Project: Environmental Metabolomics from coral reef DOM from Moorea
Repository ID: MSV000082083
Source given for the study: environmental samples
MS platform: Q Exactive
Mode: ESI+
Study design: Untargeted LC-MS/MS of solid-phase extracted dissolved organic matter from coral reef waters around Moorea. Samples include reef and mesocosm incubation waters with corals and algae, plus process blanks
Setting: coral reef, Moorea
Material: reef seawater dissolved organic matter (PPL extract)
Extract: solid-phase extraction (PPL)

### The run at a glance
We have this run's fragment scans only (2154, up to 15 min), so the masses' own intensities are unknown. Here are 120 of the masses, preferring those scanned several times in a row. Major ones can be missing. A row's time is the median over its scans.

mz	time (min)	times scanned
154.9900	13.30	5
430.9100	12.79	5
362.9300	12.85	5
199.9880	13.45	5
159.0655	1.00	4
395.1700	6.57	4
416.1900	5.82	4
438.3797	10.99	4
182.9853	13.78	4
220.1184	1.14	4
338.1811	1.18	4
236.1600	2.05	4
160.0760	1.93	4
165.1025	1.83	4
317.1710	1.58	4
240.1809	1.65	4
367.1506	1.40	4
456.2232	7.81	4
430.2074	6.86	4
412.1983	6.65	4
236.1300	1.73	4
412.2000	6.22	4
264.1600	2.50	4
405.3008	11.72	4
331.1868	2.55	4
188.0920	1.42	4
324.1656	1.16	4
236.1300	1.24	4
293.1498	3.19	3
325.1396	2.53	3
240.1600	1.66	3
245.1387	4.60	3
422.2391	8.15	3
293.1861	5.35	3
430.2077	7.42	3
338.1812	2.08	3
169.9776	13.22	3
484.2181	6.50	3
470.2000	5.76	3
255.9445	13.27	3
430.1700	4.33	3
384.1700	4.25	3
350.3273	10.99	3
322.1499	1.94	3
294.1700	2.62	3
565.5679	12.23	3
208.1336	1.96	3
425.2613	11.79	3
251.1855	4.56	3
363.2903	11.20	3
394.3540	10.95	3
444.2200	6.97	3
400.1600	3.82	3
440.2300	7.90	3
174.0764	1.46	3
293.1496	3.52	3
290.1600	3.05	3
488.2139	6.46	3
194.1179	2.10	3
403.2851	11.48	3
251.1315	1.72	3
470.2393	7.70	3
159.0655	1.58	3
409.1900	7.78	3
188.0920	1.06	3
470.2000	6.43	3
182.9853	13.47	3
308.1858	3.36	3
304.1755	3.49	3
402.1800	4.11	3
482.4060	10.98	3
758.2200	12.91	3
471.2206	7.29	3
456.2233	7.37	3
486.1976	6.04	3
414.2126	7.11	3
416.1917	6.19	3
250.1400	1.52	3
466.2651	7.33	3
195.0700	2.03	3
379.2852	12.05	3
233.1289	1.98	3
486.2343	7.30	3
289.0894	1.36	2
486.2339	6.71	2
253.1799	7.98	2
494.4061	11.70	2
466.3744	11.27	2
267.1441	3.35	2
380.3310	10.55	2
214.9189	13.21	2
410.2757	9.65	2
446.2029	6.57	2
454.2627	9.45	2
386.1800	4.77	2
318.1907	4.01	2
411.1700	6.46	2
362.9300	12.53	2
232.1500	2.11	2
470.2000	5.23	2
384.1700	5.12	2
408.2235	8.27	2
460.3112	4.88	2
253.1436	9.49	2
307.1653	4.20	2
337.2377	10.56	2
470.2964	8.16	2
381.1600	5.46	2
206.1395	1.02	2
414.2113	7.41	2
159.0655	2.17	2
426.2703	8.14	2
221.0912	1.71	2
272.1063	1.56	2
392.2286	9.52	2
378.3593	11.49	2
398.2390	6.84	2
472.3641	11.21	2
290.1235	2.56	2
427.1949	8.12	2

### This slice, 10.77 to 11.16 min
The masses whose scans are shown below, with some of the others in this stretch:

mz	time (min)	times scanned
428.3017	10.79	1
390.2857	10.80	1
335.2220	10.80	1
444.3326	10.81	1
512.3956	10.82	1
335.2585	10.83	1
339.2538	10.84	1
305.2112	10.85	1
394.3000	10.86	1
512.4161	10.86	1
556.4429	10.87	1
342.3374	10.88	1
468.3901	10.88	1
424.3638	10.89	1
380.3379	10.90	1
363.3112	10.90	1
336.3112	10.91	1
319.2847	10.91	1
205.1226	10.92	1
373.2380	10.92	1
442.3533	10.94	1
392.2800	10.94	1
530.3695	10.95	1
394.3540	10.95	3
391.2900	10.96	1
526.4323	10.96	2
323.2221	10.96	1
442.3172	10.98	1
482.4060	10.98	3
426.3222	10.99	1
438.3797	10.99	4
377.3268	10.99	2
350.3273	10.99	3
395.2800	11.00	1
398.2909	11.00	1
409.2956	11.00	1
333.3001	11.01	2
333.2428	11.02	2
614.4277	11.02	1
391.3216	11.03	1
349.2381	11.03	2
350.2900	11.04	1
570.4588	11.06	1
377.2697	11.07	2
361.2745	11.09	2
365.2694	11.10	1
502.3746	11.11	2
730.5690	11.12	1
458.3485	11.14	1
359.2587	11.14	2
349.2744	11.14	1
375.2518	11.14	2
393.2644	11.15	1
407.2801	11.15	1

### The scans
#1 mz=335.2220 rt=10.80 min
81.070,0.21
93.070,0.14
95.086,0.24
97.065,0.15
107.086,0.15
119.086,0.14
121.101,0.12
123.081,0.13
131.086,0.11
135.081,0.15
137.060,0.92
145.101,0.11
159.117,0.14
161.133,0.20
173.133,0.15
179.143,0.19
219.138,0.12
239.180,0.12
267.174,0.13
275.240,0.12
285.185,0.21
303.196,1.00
The ion is C20H31O4+.
Peaks: 81.070: C6H9+; 93.070: C7H9+; 95.086: C7H11+; 97.065: C6H9O+; 107.086: C8H11+; 119.086: C9H11+; 121.101: C9H13+; 123.081: C8H11O+; 131.086: C10H11+; 135.081: C9H11O+; 137.060: C8H9O2+; 145.101: C11H13+; 159.117: C12H15+; 161.133: C12H17+; 173.133: C13H17+; 179.143: C12H19O+; 219.138: C14H19O2+; 239.180: C18H23+; 267.174: C19H23O+; 285.185: C19H25O2+; 303.196: C19H27O3+ (CH4O lost)

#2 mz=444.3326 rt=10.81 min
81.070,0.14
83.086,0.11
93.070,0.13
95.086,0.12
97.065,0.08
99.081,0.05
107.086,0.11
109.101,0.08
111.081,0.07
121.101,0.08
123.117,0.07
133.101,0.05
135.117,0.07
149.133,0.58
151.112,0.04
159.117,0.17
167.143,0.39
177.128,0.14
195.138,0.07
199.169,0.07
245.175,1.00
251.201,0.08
The ion is C24H46NO6+.
Peaks: 81.070: C6H9+; 83.086: C6H11+; 93.070: C7H9+; 95.086: C7H11+; 97.065: C6H9O+; 99.081: C6H11O+; 107.086: C8H11+; 109.101: C8H13+; 111.081: C7H11O+; 121.101: C9H13+; 123.117: C9H15+; 133.101: C10H13+; 135.117: C10H15+; 149.133: C11H17+; 159.117: C12H15+; 167.143: C11H19O+; 177.128: C12H17O+; 195.138: C12H19O2+; 199.169: C12H23O2+; 245.175: C13H25O4+; 251.201: C16H27O2+

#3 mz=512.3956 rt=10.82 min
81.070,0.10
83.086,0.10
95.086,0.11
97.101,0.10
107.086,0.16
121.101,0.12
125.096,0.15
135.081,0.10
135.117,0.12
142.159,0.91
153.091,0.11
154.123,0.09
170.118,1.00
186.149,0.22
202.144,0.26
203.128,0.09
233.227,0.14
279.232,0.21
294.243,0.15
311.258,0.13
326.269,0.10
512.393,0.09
The ion is C29H54NO6+.
Peaks: 81.070: C6H9+; 83.086: C6H11+; 95.086: C7H11+; 97.101: C7H13+; 107.086: C8H11+; 121.101: C9H13+; 125.096: C8H13O+; 135.081: C9H11O+; 135.117: C10H15+; 142.159: C9H20N+; 153.091: C9H13O2+; 154.123: C9H16NO+; 170.118: C9H16NO2+; 186.149: C10H20NO2+; 202.144: C10H20NO3+; 203.128: C10H19O4+; 233.227: C17H29+; 279.232: C18H31O2+; 294.243: C18H32NO2+; 311.258: C19H35O3+; 326.269: C19H36NO3+; 512.393: precursor

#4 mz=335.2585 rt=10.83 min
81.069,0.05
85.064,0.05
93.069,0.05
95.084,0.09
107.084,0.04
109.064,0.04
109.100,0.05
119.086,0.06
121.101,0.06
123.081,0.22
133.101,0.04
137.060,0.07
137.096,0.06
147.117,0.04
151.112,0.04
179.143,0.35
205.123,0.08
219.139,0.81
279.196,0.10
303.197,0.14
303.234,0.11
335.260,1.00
The ion is C21H35O3+.
Peaks: 119.086: C9H11+; 121.101: C9H13+; 123.081: C8H11O+; 133.101: C10H13+; 137.060: C8H9O2+; 137.096: C9H13O+; 147.117: C11H15+; 151.112: C10H15O+; 179.143: C12H19O+; 205.123: C13H17O2+; 219.139: C14H19O2+; 279.196: C17H27O3+ (C4H8 lost); 335.260: precursor
Chance of each structure for C21H34O3 [M+H]+: C=CC12CCC(O1)C(C)(CCCC(C)C(=O)CC(=C)C(C)C)OC2 (10%); 11-Keto-pregnanediol, CC(O)C1CCC2C3CCC4CC(O)CCC4(C)C3C(=O)CC12C (10%); C=CC12CCC(O1)C(C)(CCCC(C)C(=O)C=C(C)C(C)C)OC2 (10%); something else (70%)

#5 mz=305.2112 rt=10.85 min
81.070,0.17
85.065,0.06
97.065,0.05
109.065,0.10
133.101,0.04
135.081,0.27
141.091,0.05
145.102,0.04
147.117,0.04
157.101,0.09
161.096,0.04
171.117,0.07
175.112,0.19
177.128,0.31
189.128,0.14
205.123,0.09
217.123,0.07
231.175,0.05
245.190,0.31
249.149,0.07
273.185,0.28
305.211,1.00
The ion is C19H29O3+.
Peaks: 81.070: C6H9+; 85.065: C5H9O+; 97.065: C6H9O+; 109.065: C7H9O+; 133.101: C10H13+; 135.081: C9H11O+; 141.091: C8H13O2+; 145.102: C11H13+; 147.117: C11H15+; 157.101: C12H13+; 161.096: C11H13O+; 171.117: C13H15+; 175.112: C12H15O+; 177.128: C12H17O+; 189.128: C13H17O+; 205.123: C13H17O2+; 217.123: C14H17O2+ (C5H12O lost); 231.175: C16H23O+ (C3H6O2 lost); 245.190: C17H25O+ (C2H4O2 lost); 249.149: C15H21O3+ (C4H8 lost); 273.185: C18H25O2+ (CH4O lost); 305.211: precursor

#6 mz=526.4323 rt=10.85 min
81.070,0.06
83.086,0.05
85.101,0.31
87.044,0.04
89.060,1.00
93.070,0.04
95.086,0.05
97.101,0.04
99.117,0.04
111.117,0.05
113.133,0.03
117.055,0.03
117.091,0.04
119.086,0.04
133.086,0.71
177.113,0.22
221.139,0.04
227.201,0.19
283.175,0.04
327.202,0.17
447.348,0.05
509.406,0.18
Likely formula C27H56O8 ([M+NH4]+, ion C27H60NO8+).
Peaks: 81.070: C6H9+; 83.086: C6H11+; 85.101: C6H13+; 93.070: C7H9+; 95.086: C7H11+; 97.101: C7H13+; 111.117: C8H15+; 117.091: C6H13O2+; 227.201: C14H27O2+; 283.175: C12H27O7+; 327.202: C14H31O8+; 509.406: C27H57O8+ (NH3 lost)
Chance of each structure for C27H56O8 [M+NH4]+: CCCCCCCCCCCCCOCCOCCOCCOCCOCCOCCOCCO (19%); CCCCCCCCCCCC(C)OCCOCCOCCOCCOCCOCCOCCO (in silico) (10%); something else (71%)

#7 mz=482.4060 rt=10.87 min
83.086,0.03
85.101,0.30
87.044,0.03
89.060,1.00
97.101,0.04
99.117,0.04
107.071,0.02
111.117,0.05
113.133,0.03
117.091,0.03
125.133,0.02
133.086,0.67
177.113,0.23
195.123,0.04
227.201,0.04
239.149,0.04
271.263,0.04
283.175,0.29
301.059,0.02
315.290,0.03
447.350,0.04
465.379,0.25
Likely formula C25H52O7 ([M+NH4]+, ion C25H56NO7+).
Peaks: 85.101: C6H13+; 97.101: C7H13+; 111.117: C8H15+; 227.201: C14H27O2+; 283.175: C12H27O7+; 465.379: C25H53O7+ (NH3 lost)

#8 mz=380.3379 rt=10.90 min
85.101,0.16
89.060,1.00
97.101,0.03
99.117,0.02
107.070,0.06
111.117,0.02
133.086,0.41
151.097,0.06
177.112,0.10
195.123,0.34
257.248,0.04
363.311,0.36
Likely 3,6,9,12-Tetraoxatetracosan-1-ol, CCCCCCCCCCCCOCCOCCOCCOCCO or a close isomer (C20H42O5, [M+NH4]+).
Peaks: 85.101: C6H13+; 107.070: C4H11O3+; 151.097: C6H15O4+; 195.123: C8H19O5+; 363.311: C20H43O5+ (NH3 lost)

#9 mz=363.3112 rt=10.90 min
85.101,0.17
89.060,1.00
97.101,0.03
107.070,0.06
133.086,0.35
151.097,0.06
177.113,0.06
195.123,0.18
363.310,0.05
Comes out with scan 8, and together they fit one molecule, C20H42O5, as [M+NH4]+ there and [M+H]+ here. The ion is then C20H43O5+.
Peaks: 85.101: C6H13+; 107.070: C4H11O3+; 151.097: C6H15O4+; 195.123: C8H19O5+; 363.310: precursor

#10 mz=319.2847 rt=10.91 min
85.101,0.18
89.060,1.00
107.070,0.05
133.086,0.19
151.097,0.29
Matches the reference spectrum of Triethylene Glycol Monododecyl Ether. Formula C18H38O4, ion [M+H]+, structure C(CCCCCCCC)CCCOCCOCCOCCO. The spectrum does not place double bonds or branches.
Peaks: 85.101: C6H13+; 107.070: C4H11O3+; 151.097: C6H15O4+

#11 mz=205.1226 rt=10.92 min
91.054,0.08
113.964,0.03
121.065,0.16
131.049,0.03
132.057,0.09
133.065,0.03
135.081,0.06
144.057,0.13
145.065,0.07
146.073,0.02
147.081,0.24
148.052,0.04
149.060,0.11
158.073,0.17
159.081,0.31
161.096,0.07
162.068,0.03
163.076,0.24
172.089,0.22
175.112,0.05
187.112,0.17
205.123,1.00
The ion is C13H17O2+.
Peaks: 91.054: C7H7+; 121.065: C8H9O+ (C5H8O lost); 131.049: C9H7O+ (C4H10O lost); 132.057: C9H8O+•; 133.065: C9H9O+ (C4H8O lost); 135.081: C9H11O+ (C4H6O lost); 144.057: C10H8O+•; 145.065: C10H9O+ (C3H8O lost); 147.081: C10H11O+ (C3H6O lost); 148.052: C9H8O2+•; 149.060: C9H9O2+ (C4H8 lost); 158.073: C11H10O+•; 159.081: C11H11O+ (C2H6O lost); 161.096: C11H13O+ (C2H4O lost); 162.068: C10H10O2+•; 163.076: C10H11O2+ (C3H6 lost); 172.089: C12H12O+•; 175.112: C12H15O+ (CH2O lost); 187.112: C13H15O+ (H2O lost); 205.123: precursor

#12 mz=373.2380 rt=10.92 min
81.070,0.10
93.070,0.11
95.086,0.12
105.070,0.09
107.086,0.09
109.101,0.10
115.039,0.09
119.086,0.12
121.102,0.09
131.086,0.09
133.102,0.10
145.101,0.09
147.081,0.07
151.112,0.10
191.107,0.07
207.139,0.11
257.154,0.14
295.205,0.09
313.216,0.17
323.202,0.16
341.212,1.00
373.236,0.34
The ion is C23H33O4+.
Peaks: 81.070: C6H9+; 93.070: C7H9+; 95.086: C7H11+; 105.070: C8H9+; 107.086: C8H11+; 109.101: C8H13+; 115.039: C5H7O3+; 119.086: C9H11+; 121.102: C9H13+; 131.086: C10H11+; 133.102: C10H13+; 145.101: C11H13+; 147.081: C10H11O+; 151.112: C10H15O+; 191.107: C12H15O2+; 207.139: C13H19O2+; 257.154: C17H21O2+; 313.216: C21H29O2+ (C2H4O2 lost); 323.202: C22H27O2+; 341.212: C22H29O3+ (CH4O lost); 373.236: precursor

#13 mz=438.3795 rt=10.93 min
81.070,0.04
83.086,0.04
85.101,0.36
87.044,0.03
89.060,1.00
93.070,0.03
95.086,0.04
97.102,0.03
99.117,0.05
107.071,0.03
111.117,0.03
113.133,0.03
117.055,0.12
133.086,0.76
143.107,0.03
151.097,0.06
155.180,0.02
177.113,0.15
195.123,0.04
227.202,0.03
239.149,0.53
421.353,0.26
Likely formula C23H48O6 ([M+NH4]+, ion C23H52NO6+).
Peaks: 85.101: C6H13+; 99.117: C7H15+; 117.055: C5H9O3+; 151.097: C6H15O4+; 195.123: C8H19O5+; 239.149: C10H23O6+; 421.353: C23H49O6+ (NH3 lost)

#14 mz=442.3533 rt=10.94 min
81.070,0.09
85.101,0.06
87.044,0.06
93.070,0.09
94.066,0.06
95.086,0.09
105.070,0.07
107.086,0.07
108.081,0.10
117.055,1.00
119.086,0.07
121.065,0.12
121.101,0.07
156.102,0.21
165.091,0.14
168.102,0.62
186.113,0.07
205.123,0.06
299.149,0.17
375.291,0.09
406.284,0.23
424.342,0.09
Likely formula C25H47NO5 ([M+H]+, ion C25H48NO5+).
Peaks: 81.070: C6H9+; 85.101: C6H13+; 87.044: C4H7O2+; 93.070: C7H9+; 94.066: C6H8N+; 95.086: C7H11+; 105.070: C8H9+; 107.086: C8H11+; 108.081: C7H10N+; 117.055: C5H9O3+; 119.086: C9H11+; 121.065: C8H9O+; 121.101: C9H13+; 156.102: C8H14NO2+; 165.091: C10H13O2+; 168.102: C9H14NO2+; 186.113: C9H16NO3+; 205.123: C13H17O2+; 424.342: C25H46NO4+ (H2O lost)

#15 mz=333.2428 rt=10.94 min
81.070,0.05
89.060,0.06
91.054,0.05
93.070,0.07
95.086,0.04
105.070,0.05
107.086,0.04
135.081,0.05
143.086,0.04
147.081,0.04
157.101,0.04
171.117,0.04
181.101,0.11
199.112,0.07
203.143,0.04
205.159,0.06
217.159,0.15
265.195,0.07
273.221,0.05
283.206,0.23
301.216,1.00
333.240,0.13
Likely formula C21H32O3 ([M+H]+, ion C21H33O3+).
Peaks: 81.070: C6H9+; 91.054: C7H7+; 93.070: C7H9+; 105.070: C8H9+; 135.081: C9H11O+; 147.081: C10H11O+; 181.101: C14H13+; 205.159: C14H21O+; 217.159: C15H21O+; 265.195: C20H25+; 273.221: C19H29O+ (C2H4O2 lost); 283.206: C20H27O+; 301.216: C20H29O2+ (CH4O lost); 333.240: precursor
Chance of each structure: CCCCCCC=CC1=C(CC=CCCCC(=O)OC)C(=O)CC1 as [M+H]+ (in silico) (5%); CCCCCC=CC=C1C(=O)C=CC1CCCCCCC(=O)OC as [M+H]+ (4%); Prostaglandin A1 methyl ester, CCCCCC(O)C=CC1C=CC(=O)C1CCCCCCC(=O)OC as [M+H-H2O]+ (3%); something else (88%)

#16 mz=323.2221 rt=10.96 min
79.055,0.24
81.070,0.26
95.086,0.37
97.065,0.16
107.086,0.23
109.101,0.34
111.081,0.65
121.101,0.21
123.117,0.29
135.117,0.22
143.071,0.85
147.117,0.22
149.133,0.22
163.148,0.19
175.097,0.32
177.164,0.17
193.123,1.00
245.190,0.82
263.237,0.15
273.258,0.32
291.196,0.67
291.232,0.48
Likely formula C19H30O4 ([M+H]+, ion C19H31O4+).
Peaks: 79.055: C6H7+; 81.070: C6H9+; 95.086: C7H11+; 97.065: C6H9O+; 107.086: C8H11+; 109.101: C8H13+; 111.081: C7H11O+; 121.101: C9H13+; 123.117: C9H15+; 135.117: C10H15+; 143.071: C7H11O3+; 147.117: C11H15+; 149.133: C11H17+; 163.148: C12H19+; 175.097: C8H15O4+; 177.164: C13H21+; 193.123: C12H17O2+; 245.190: C17H25O+ (C2H6O3 lost); 291.196: C18H27O3+ (CH4O lost)

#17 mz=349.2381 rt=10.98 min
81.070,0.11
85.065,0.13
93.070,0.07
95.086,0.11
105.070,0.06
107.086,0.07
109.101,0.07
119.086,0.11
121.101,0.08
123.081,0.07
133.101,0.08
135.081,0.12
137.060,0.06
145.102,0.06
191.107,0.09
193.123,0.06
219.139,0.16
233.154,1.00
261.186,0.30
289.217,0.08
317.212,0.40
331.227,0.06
The ion is C21H33O4+.
Peaks: 81.070: C6H9+; 85.065: C5H9O+; 93.070: C7H9+; 95.086: C7H11+; 105.070: C8H9+; 107.086: C8H11+; 109.101: C8H13+; 119.086: C9H11+; 121.101: C9H13+; 123.081: C8H11O+; 133.101: C10H13+; 135.081: C9H11O+; 137.060: C8H9O2+; 145.102: C11H13+; 191.107: C12H15O2+; 193.123: C12H17O2+; 219.139: C14H19O2+; 233.154: C15H21O2+; 261.186: C17H25O2+ (C4H8O2 lost); 289.217: C19H29O2+ (C2H4O2 lost); 317.212: C20H29O3+ (CH4O lost); 331.227: C21H31O3+ (H2O lost)

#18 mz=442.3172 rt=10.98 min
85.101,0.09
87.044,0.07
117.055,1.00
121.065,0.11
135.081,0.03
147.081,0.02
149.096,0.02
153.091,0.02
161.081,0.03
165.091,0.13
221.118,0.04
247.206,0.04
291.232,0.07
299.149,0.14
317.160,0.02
Likely formula C24H40O6 ([M+NH4]+, ion C24H44NO6+).
Peaks: 85.101: C6H13+; 87.044: C4H7O2+; 117.055: C5H9O3+; 121.065: C8H9O+; 165.091: C10H13O2+; 247.206: C17H27O+; 291.232: C19H31O2+; 299.149: C15H23O6+
Chance of each structure for C24H40O6 [M+NH4]+: CCCCCCCCCc1ccc(OCCOCCOCCOCC(=O)OC)cc1 (43%); CCCCCCC(C)(C)c1ccc(OCCOCCOCCOCC(=O)OC)cc1 (in silico) (4%); something else (53%)

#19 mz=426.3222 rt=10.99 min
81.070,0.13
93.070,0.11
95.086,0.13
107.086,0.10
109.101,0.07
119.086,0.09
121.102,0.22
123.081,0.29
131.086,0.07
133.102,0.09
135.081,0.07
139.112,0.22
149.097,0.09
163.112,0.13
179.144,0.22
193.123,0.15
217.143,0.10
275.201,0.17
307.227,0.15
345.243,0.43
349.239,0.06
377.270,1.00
Likely formula C24H40O5 ([M+NH4]+, ion C24H44NO5+).
Peaks: 81.070: C6H9+; 93.070: C7H9+; 95.086: C7H11+; 107.086: C8H11+; 109.101: C8H13+; 119.086: C9H11+; 121.102: C9H13+; 123.081: C8H11O+; 131.086: C10H11+; 133.102: C10H13+; 135.081: C9H11O+; 139.112: C9H15O+; 149.097: C10H13O+; 163.112: C11H15O+; 179.144: C12H19O+; 193.123: C12H17O2+; 217.143: C11H21O4+; 307.227: C19H31O3+; 345.243: C22H33O3+; 377.270: C23H37O4+

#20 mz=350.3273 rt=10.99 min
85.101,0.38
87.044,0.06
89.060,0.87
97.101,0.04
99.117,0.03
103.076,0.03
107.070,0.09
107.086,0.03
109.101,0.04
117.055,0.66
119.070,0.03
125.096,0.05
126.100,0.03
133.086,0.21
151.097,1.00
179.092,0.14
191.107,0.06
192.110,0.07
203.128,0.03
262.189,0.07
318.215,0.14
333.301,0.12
Likely formula C19H40O4 ([M+NH4]+, ion C19H44NO4+). Likely class: Organooxygen compounds.
Peaks: 85.101: C6H13+; 87.044: C4H7O2+; 97.101: C7H13+; 107.070: C4H11O3+; 117.055: C5H9O3+; 125.096: C8H13O+; 151.097: C6H15O4+; 333.301: C19H41O4+ (NH3 lost)
Chance of each structure for C19H40O4 [M+NH4]+: 2-[2-(2-tridecoxyethoxy)ethoxy]ethanol, CCCCCCCCCCCCCOCCOCCOCCO (48%); something else (52%)

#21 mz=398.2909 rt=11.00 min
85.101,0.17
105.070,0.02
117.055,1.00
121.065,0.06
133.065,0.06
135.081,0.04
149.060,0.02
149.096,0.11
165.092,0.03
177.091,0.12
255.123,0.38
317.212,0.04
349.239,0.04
The ion is C22H40NO5+.
Peaks: 85.101: C6H13+; 117.055: C5H9O3+; 121.065: C8H9O+; 133.065: C9H9O+; 135.081: C9H11O+; 149.096: C10H13O+; 177.091: C11H13O2+; 255.123: C13H19O5+; 349.239: C21H33O4+

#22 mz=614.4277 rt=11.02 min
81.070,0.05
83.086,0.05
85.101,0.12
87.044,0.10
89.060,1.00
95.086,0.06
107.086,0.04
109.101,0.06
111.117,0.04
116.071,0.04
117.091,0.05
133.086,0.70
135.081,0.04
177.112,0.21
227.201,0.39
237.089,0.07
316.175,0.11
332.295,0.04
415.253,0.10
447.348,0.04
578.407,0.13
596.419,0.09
Ion formula probably C33H60NO9+.
Peaks: 81.070: C6H9+; 83.086: C6H11+; 85.101: C6H13+; 87.044: C4H7O2+; 95.086: C7H11+; 107.086: C8H11+; 109.101: C8H13+; 117.091: C6H13O2+; 135.081: C9H11O+; 227.201: C14H27O2+; 316.175: C15H26NO6+; 332.295: C22H38NO+; 447.348: C28H47O4+; 578.407: C33H56NO7+ (2 H2O lost)

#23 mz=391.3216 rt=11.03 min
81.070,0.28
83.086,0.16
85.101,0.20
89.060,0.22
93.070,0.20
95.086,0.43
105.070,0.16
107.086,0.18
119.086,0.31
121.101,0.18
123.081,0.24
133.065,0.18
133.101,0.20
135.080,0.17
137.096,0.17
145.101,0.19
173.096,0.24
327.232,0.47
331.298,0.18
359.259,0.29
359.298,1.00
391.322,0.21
Ion formula probably C25H43O3+.
Peaks: 81.070: C6H9+; 83.086: C6H11+; 85.101: C6H13+; 93.070: C7H9+; 95.086: C7H11+; 105.070: C8H9+; 107.086: C8H11+; 119.086: C9H11+; 121.101: C9H13+; 123.081: C8H11O+; 133.065: C9H9O+; 133.101: C10H13+; 135.080: C9H11O+; 137.096: C9H13O+; 145.101: C11H13+; 173.096: C12H13O+; 391.322: precursor

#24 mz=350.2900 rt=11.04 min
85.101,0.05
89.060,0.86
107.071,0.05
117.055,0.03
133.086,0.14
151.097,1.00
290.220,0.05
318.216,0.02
Ion formula probably C18H40NO5+.
Peaks: 85.101: C6H13+; 107.071: C4H11O3+; 151.097: C6H15O4+

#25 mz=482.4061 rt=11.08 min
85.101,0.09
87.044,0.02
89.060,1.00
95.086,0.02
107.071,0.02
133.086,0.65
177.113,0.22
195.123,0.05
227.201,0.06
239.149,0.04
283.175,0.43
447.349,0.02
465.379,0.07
Likely formula C25H52O7 ([M+NH4]+, ion C25H56NO7+).
Peaks: 85.101: C6H13+; 195.123: C8H19O5+; 227.201: C14H27O2+; 239.149: C10H23O6+; 283.175: C12H27O7+; 465.379: C25H53O7+ (NH3 lost)
Chance of each structure for C25H52O7 [M+NH4]+: CCCCCCCCCCCCCOCCOCCOCCOCCOCCOCCO (27%); CCCCCCCCCCCC(C)OCCOCCOCCOCCOCCOCCO (in silico) (8%); something else (65%)

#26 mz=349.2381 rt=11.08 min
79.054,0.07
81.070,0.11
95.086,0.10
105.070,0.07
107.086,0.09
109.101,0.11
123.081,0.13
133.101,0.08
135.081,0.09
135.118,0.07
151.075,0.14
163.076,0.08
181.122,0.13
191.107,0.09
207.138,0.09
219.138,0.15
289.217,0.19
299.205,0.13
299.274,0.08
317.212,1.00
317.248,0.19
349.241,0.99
Precursor loses CH4O to 317.212, C2H4O2 to 289.217. Candidate ion formulas, none certain: C21H33O4+, score 0.89. If C21H33O4+: fragment formulas: 317.212 C20H29O3+, 289.217 C19H29O2+, 219.138 C14H19O2+, 207.138 C13H19O2+, 191.107 C12H15O2+, 181.122 C11H17O2+, 163.076 C10H11O2+, 151.075 C9H11O2+, 135.118 C10H15+, 135.081 C9H11O+, 133.101 C10H13+, 123.081 C8H11O+, 109.101 C8H13+, 107.086 C8H11+, 105.070 C8H9+, 95.086 C7H11+, 81.070 C6H9+, 79.054 C6H7+. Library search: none. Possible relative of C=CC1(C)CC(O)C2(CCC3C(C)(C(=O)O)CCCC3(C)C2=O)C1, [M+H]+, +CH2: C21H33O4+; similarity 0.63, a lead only.

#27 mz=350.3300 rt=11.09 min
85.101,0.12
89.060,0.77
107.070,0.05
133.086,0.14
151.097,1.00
Low-mass fragments fit 133.086 C6H13O3+, 107.070 C4H11O3+, 89.060 C4H9O2+, 85.101 C6H13+. Often a marker: 89.060 (polyethylene glycol unit); isomers are possible. No formula scored well. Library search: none.

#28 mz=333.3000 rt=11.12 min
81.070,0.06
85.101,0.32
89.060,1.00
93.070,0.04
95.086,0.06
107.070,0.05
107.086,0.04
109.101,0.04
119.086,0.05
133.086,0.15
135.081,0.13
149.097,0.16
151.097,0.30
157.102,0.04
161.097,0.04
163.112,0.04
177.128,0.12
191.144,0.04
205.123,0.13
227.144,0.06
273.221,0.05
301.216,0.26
Elutes with scan 20, and together they fit one molecule, C19H40O4, as [M+NH4]+ there and [M+H]+ here. [M+H]+ of C19H40O4; a weak lead is 2-[2-(2-tridecoxyethoxy)ethoxy]ethanol, CCCCCCCCCCCCCOCCOCCOCCO or something close to it. Likely class: Organooxygen compounds.
Peaks: 81.070: C6H9+; 85.101: C6H13+; 93.070: C7H9+; 95.086: C7H11+; 107.070: C4H11O3+; 119.086: C9H11+; 151.097: C6H15O4+
Chance of each structure for C19H40O4 [M+H]+: 2-[2-(2-tridecoxyethoxy)ethoxy]ethanol, CCCCCCCCCCCCCOCCOCCOCCO (27%); something else (73%)

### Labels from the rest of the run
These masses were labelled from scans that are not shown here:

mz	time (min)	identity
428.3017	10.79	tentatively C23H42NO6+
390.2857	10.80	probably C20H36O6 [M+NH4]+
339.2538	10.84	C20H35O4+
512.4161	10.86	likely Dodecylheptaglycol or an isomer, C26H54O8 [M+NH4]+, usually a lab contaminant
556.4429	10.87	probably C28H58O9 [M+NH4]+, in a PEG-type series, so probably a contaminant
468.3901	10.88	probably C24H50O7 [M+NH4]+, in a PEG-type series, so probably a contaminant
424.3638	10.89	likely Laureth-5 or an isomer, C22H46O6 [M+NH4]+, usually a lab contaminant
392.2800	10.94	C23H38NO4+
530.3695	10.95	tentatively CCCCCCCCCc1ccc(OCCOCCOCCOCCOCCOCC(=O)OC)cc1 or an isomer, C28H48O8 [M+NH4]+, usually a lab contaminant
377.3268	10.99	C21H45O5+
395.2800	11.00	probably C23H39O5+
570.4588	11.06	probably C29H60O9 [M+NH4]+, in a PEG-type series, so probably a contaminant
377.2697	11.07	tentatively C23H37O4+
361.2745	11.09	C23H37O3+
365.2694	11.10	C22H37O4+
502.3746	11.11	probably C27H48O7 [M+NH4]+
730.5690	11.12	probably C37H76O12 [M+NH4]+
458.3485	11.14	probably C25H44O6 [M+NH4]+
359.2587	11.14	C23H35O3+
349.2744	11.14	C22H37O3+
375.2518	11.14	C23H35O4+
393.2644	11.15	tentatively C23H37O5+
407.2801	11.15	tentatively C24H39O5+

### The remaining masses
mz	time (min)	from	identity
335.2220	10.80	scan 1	C20H31O4+
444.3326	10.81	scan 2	C24H46NO6+
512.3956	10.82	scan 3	C29H54NO6+
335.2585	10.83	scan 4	C21H35O3+
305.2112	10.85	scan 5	C19H29O3+
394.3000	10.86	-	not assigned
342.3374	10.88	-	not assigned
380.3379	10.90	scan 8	likely 3,6,9,12-Tetraoxatetracosan-1-ol or an isomer, C20H42O5 [M+NH4]+, usually a lab contaminant
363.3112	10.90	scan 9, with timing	probably [M+H]+ of the molecule that gives 380.3379 (likely 3,6,9,12-Tetraoxatetracosan-1-ol or an isomer), usually a lab contaminant
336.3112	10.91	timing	probably [M+NH4]+ of the molecule that gives 319.2847 (putatively Triethylene Glycol Monododecyl Ether or an isomer), usually a lab contaminant
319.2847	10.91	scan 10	putatively Triethylene Glycol Monododecyl Ether or an isomer, C18H38O4 [M+H]+, usually a lab contaminant
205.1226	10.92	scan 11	C13H17O2+
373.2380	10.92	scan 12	C23H33O4+
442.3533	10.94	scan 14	probably C25H47NO5 [M+H]+
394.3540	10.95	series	likely an ethoxylated polymer, in a series 44.026 Da apart in neutral mass
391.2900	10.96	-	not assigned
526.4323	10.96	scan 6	probably C27H56O8 [M+NH4]+, in a PEG-type series, so probably a contaminant
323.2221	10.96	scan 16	probably C19H30O4 [M+H]+
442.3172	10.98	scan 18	probably C24H40O6 [M+NH4]+
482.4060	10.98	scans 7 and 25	probably C25H52O7 [M+NH4]+, in a PEG-type series, so probably a contaminant
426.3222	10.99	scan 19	probably C24H40O5 [M+NH4]+
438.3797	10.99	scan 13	probably C23H48O6 [M+NH4]+, in a PEG-type series, so probably a contaminant
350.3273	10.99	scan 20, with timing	probably [M+NH4]+ of the molecule that gives 333.3001 (tentatively 2-[2-(2-tridecoxyethoxy)ethoxy]ethanol or an isomer), usually a lab contaminant
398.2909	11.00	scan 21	C22H40NO5+
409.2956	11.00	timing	probably [M+H]+ of the molecule that gives 426.3222 (C24H40O5)
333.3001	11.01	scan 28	tentatively 2-[2-(2-tridecoxyethoxy)ethoxy]ethanol or an isomer, C19H40O4 [M+H]+, usually a lab contaminant
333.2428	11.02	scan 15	probably C21H32O3 [M+H]+
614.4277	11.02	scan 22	tentatively C33H60NO9+
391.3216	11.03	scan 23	tentatively C25H43O3+
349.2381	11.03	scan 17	C21H33O4+
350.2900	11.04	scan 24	tentatively C18H40NO5+

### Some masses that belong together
- At 10.90 min, 2 masses probably come from one molecule, likely 3,6,9,12-Tetraoxatetracosan-1-ol or an isomer (C20H42O5), usually a lab contaminant: 380.3379 [M+NH4]+ and 363.3112 [M+H]+.
- At 10.91 min, 2 masses probably come from one molecule, putatively Triethylene Glycol Monododecyl Ether or an isomer (C18H38O4), usually a lab contaminant: 319.2847 [M+H]+ and 336.3112 [M+NH4]+.
- At 10.99 min, 2 masses probably come from one molecule, C24H40O5: 426.3222 [M+NH4]+ and 409.2956 [M+H]+.
- At 11.01 min, 2 masses probably come from one molecule, tentatively 2-[2-(2-tridecoxyethoxy)ethoxy]ethanol or an isomer (C19H40O4), usually a lab contaminant: 333.3001 [M+H]+ and 350.3273 [M+NH4]+.